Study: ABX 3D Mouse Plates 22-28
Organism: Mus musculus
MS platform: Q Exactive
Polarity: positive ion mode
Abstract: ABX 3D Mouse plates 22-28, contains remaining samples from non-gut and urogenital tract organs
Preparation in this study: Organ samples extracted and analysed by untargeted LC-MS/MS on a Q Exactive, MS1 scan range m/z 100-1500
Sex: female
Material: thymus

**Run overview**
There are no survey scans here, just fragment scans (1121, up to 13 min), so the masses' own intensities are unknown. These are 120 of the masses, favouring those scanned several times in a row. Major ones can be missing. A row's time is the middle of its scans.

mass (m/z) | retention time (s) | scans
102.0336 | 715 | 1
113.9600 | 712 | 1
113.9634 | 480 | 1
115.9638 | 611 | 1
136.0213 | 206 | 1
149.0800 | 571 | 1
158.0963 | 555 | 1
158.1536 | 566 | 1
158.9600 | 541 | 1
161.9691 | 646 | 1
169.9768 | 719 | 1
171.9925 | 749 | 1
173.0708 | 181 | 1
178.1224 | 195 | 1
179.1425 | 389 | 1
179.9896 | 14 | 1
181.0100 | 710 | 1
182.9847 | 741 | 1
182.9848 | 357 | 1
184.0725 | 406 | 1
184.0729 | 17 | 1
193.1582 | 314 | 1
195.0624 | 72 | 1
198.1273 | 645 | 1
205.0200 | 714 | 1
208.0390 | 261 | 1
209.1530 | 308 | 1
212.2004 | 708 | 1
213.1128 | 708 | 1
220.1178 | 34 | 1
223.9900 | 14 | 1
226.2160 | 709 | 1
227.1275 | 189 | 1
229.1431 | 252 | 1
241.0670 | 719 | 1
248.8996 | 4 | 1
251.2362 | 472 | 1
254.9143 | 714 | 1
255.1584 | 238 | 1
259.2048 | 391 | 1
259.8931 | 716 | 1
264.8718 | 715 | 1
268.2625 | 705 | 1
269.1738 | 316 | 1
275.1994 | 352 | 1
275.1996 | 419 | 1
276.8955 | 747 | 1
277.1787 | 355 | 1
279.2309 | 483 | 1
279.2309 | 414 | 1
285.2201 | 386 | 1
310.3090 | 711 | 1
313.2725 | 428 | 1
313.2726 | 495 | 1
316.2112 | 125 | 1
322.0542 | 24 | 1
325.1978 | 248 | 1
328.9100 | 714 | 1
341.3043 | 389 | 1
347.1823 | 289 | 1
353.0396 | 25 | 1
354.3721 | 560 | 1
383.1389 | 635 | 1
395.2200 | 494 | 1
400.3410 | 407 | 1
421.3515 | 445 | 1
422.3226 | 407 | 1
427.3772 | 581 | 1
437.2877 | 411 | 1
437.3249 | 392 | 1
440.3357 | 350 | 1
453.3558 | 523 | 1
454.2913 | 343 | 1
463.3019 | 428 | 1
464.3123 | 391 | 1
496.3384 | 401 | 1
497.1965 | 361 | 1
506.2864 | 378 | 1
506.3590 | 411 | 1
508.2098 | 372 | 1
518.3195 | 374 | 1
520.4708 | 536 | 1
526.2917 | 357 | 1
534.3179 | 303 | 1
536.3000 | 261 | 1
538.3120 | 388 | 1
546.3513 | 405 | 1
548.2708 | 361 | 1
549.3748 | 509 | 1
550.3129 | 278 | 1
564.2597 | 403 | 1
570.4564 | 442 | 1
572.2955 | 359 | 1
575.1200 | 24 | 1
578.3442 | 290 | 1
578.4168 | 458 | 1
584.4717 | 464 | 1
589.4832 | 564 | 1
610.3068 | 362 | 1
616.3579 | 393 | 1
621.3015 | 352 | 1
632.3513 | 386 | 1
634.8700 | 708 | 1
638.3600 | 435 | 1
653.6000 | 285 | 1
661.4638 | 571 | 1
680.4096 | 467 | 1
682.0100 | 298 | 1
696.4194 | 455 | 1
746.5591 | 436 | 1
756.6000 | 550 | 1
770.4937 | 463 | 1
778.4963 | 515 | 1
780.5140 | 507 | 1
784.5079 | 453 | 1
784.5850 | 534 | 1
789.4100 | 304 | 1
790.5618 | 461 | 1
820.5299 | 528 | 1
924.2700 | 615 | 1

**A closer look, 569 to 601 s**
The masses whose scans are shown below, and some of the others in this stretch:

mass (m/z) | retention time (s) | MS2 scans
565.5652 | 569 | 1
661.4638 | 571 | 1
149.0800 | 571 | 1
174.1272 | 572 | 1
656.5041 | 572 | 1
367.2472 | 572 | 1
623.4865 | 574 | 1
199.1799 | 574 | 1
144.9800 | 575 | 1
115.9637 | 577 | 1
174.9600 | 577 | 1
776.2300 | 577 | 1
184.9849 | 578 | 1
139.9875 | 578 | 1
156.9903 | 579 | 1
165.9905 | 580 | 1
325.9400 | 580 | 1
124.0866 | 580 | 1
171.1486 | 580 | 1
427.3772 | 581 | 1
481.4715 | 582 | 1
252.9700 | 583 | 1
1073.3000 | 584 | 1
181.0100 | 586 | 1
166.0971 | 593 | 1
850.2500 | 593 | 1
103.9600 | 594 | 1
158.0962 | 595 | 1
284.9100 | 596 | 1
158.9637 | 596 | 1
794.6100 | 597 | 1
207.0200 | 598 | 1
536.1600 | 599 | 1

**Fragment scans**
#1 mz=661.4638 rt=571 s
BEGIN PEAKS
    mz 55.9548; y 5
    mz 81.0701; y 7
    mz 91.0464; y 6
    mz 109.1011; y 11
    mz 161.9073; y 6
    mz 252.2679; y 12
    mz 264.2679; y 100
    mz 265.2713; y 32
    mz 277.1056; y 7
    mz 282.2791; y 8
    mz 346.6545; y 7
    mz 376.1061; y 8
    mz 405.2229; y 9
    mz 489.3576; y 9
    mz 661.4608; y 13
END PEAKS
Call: The ion is C37H66NaO8+. Another ion of the same compound would help confirm this. Much of the strong signal is not assigned to this ion.

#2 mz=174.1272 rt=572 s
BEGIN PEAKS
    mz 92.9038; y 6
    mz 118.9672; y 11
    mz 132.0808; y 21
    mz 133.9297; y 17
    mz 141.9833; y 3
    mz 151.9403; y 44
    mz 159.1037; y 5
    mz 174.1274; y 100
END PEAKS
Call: The ion is C12H16N+. A better scan would help confirm this.

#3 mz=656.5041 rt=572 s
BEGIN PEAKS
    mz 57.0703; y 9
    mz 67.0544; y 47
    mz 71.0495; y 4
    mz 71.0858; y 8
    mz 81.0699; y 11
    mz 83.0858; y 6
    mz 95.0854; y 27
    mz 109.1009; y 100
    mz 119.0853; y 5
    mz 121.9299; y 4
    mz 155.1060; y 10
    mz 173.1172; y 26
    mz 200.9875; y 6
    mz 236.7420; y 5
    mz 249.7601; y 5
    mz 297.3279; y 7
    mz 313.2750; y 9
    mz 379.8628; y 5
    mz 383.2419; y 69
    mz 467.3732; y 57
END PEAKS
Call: C37H70NO8+; most likely C37H66O8 as [M+NH4]+. No structure assigned.
Annotated peaks: 57.0703: C4H9+; 67.0544: C5H7+; 71.0495: C4H7O+; 71.0858: C5H11+; 81.0699: C6H9+; 83.0858: C6H11+; 95.0854: C7H11+; 109.1009: C8H13+; 119.0853: C9H11+; 155.1060: C9H15O2+; 173.1172: C9H17O3+; 383.2419: C21H35O6+; 467.3732: C28H51O5+ (loss of C9H19NO3)

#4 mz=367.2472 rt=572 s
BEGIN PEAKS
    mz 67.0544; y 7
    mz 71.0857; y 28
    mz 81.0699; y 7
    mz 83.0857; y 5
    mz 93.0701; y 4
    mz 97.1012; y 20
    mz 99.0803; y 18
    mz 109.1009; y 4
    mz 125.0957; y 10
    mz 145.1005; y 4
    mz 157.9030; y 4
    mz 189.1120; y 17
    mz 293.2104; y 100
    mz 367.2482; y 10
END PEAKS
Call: The ion is C21H35O5+. A better scan would help confirm this.
Annotated peaks: 67.0544: C5H7+; 71.0857: C5H11+; 81.0699: C6H9+; 83.0857: C6H11+; 93.0701: C7H9+; 97.1012: C7H13+; 99.0803: C6H11O+; 109.1009: C8H13+; 125.0957: C8H13O+; 145.1005: C11H13+; 189.1120: C9H17O4+ (loss of C12H18O); 293.2104: C18H29O3+ (loss of C3H6O2); 367.2482: precursor

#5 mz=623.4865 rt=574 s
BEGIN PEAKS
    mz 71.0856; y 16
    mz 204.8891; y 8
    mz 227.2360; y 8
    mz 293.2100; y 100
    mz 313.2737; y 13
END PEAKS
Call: Best ion formula, uncertain: C37H67O7+.
Ranked candidates for C37H66O7 [M+H]+: Squamostatin-D, CCCCCCCCCCC(O)C1CCC(C(O)CCC(O)C2CCC(CCCCCCCCCC3=CC(C)OC3=O)O2)O1 0.33; not listed 0.67
Annotated peaks: 71.0856: C5H11+; 227.2360: C15H31O+; 293.2100: C18H29O3+; 313.2737: C19H37O3+

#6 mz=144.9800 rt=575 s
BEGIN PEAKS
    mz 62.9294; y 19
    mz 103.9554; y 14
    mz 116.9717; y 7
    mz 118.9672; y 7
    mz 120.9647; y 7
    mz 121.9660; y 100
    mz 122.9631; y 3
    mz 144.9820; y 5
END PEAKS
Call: Reads as inorganic or metal-containing ion.

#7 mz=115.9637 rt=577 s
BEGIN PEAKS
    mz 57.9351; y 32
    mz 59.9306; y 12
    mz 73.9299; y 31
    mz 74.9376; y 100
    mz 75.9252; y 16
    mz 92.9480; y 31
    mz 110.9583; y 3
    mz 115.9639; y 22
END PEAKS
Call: Reads as inorganic or metal-containing ion.

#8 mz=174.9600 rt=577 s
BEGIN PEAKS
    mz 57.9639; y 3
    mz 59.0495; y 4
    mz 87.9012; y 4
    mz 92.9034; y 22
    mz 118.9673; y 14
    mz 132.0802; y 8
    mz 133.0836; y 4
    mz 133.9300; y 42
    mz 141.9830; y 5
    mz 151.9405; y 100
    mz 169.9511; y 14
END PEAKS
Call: Reads as inorganic or metal-containing ion.

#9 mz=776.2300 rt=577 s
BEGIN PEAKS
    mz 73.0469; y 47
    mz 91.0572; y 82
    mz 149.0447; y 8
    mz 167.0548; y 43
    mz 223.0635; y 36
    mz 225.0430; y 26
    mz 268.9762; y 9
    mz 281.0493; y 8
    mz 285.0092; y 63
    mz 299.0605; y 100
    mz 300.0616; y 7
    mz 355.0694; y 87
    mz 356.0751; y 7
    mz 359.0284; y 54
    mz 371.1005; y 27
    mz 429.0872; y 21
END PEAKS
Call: Reads as siloxane background ion.

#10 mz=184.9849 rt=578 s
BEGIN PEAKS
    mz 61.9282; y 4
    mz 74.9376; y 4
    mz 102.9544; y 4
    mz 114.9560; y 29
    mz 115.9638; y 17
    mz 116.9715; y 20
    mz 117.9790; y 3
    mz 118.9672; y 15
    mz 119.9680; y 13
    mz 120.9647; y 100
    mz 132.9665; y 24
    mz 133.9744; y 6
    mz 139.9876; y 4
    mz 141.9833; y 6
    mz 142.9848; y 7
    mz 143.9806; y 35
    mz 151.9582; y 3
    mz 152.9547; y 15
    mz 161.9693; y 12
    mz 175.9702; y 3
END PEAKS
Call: Reads as inorganic or metal-containing ion.

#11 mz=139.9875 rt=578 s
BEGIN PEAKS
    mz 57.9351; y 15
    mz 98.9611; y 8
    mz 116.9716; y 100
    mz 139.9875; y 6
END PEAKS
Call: Reads as inorganic or metal-containing ion.

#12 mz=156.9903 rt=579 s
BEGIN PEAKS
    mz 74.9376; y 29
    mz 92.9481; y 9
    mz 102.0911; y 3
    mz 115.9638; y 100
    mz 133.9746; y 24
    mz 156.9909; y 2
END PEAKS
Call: Reads as inorganic or metal-containing ion.

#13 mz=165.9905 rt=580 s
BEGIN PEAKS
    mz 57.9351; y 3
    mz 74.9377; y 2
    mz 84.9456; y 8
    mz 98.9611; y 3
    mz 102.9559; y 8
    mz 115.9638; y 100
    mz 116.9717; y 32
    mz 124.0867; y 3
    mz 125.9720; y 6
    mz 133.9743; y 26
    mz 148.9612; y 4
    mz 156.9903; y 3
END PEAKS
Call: Reads as inorganic or metal-containing ion.

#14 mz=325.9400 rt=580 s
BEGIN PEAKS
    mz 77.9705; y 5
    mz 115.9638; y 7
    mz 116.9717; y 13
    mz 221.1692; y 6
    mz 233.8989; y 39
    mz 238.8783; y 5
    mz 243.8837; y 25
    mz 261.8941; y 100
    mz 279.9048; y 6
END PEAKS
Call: Reads as inorganic or metal-containing ion.

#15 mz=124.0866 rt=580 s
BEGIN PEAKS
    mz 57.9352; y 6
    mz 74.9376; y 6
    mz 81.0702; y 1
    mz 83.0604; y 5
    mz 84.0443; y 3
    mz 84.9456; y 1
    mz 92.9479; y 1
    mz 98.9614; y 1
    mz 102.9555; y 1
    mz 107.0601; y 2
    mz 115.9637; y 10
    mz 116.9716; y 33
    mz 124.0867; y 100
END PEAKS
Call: Reads as inorganic or metal-containing ion.

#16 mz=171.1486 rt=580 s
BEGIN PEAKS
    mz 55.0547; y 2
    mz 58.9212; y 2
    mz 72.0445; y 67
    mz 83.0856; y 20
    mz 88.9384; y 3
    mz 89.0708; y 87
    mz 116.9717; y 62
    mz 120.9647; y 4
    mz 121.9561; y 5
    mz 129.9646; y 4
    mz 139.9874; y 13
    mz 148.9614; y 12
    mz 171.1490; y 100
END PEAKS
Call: [M+H]+ of C9H18N2O; best candidate, uncertain: 3-Cyclohexyl-1,1-dimethylurea, CN(C)C(=O)NC1CCCCC1.
Ranked candidates for C9H18N2O [M+H]+: 3-Cyclohexyl-1,1-dimethylurea, CN(C)C(=O)NC1CCCCC1 0.56; not listed 0.44
Annotated peaks: 72.0445: C3H6NO+ (loss of C6H13N); 83.0856: C6H11+ (loss of C3H8N2O); 89.0708: C3H9N2O+ (loss of C6H10); 171.1490: precursor

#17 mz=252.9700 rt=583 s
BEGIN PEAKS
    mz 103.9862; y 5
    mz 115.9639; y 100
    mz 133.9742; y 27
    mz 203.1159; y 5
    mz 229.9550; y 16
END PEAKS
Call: Reads as inorganic or metal-containing ion.

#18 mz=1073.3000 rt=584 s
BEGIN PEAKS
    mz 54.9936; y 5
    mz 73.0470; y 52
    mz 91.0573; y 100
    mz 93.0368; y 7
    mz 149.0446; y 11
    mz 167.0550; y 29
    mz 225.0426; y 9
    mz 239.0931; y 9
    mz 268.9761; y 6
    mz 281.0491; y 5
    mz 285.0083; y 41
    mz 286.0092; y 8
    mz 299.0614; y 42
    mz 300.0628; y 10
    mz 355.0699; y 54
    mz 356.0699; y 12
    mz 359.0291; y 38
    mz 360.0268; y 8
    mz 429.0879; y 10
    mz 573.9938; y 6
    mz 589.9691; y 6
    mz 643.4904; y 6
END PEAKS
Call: Reads as siloxane background ion.

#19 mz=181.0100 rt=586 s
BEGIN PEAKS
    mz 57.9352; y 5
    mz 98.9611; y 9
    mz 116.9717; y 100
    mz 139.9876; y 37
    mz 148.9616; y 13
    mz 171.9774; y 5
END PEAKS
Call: Reads as inorganic or metal-containing ion.

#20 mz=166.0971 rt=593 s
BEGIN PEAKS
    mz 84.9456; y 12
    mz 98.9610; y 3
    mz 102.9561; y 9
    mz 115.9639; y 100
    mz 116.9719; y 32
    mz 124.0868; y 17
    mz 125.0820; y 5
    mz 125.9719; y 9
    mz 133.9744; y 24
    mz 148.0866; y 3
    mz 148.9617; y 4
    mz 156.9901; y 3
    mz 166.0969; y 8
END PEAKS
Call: Best ion formula, uncertain: C8H12N3O+. This spectrum alone may not be enough to confirm it. Much of the strong signal is not assigned to this ion.

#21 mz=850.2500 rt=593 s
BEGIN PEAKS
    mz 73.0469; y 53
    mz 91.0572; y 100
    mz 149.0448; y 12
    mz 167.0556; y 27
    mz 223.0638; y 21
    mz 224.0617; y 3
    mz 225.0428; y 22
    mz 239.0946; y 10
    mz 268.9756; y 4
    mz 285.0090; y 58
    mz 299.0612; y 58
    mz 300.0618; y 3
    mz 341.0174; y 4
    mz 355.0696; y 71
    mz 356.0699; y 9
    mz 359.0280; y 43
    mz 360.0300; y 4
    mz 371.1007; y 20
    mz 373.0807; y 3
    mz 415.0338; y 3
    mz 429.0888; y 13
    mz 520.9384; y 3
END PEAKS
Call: Reads as siloxane background ion.

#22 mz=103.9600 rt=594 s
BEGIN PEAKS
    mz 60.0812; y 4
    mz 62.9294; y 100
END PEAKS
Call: Reads as inorganic or metal-containing ion. A better scan would help confirm this.

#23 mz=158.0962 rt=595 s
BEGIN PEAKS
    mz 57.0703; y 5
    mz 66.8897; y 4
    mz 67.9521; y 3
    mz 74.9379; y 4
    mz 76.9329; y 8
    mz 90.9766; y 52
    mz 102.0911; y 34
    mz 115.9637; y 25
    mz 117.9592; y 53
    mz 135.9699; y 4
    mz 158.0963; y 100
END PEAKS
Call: Reads as inorganic or metal-containing ion. A better scan would help confirm this.

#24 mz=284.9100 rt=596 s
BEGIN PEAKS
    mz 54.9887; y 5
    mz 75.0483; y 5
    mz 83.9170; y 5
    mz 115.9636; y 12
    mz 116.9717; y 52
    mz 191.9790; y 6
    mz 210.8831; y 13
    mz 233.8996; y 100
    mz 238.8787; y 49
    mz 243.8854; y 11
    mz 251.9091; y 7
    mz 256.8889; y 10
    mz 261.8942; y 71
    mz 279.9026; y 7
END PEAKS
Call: Reads as inorganic or metal-containing ion.

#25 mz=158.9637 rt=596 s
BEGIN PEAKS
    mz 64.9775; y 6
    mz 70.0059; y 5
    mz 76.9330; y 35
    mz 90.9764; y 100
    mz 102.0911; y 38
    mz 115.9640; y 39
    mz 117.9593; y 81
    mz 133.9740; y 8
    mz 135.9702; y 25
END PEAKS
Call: Reads as salt cluster ion.

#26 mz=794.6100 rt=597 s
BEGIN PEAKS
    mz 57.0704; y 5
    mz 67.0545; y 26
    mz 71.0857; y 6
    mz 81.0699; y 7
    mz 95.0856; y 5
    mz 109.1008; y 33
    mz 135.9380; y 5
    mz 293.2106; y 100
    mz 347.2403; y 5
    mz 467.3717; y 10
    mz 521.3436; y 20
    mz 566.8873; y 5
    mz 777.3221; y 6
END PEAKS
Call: Fragments with one fitting formula: 109.1008 C8H13+, 81.0699 C6H9+, 71.0857 C5H11+, 67.0545 C5H7+.

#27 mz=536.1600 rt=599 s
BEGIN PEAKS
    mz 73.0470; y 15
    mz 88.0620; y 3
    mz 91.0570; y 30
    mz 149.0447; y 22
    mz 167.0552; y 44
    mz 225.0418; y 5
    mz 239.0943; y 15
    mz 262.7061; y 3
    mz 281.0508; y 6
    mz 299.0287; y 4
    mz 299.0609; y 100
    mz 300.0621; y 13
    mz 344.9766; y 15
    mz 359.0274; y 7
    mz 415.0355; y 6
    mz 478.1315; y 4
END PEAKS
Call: Reads as siloxane background ion.

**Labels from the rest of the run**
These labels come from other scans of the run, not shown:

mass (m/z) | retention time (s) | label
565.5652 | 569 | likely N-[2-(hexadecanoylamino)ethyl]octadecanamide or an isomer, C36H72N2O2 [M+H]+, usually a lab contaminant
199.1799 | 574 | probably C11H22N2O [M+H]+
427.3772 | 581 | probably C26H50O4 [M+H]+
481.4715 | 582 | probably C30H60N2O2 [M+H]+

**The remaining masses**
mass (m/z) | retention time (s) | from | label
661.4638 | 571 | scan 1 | probably C37H66NaO8+ (the spectrum may be mixed)
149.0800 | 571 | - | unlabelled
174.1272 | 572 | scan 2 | probably C12H16N+
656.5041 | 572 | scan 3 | probably C37H66O8 [M+NH4]+
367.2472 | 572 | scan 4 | probably C21H35O5+
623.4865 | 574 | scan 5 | tentatively C37H67O7+
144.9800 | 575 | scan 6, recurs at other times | probably an inorganic or metal-containing ion (perhaps background, or a peak's tail)
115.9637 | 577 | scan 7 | probably an inorganic or metal-containing ion
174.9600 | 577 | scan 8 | probably an inorganic or metal-containing ion
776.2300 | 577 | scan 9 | probably a siloxane background ion
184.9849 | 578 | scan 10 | probably an inorganic or metal-containing ion
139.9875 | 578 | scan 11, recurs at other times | probably an inorganic or metal-containing ion (perhaps background, or a peak's tail)
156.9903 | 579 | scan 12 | probably an inorganic or metal-containing ion
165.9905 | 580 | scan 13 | probably an inorganic or metal-containing ion
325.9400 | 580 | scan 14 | probably an inorganic or metal-containing ion
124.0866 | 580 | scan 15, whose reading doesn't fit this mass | unlabelled
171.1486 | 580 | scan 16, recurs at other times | tentatively 3-Cyclohexyl-1,1-dimethylurea, C9H18N2O [M+H]+ (perhaps background, or a peak's tail)
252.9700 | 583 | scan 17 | probably an inorganic or metal-containing ion
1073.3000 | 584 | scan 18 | probably a siloxane background ion
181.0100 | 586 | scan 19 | probably an inorganic or metal-containing ion
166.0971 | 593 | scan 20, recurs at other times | tentatively C8H12N3O+ (the spectrum may be mixed) (perhaps background, or a peak's tail)
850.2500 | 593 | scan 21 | probably a siloxane background ion
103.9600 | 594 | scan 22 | probably an inorganic or metal-containing ion
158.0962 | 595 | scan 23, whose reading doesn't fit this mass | unlabelled
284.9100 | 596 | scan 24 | probably an inorganic or metal-containing ion
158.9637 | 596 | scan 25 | probably a salt cluster ion
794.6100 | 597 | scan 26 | unlabelled
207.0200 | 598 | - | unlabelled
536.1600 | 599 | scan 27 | probably a siloxane background ion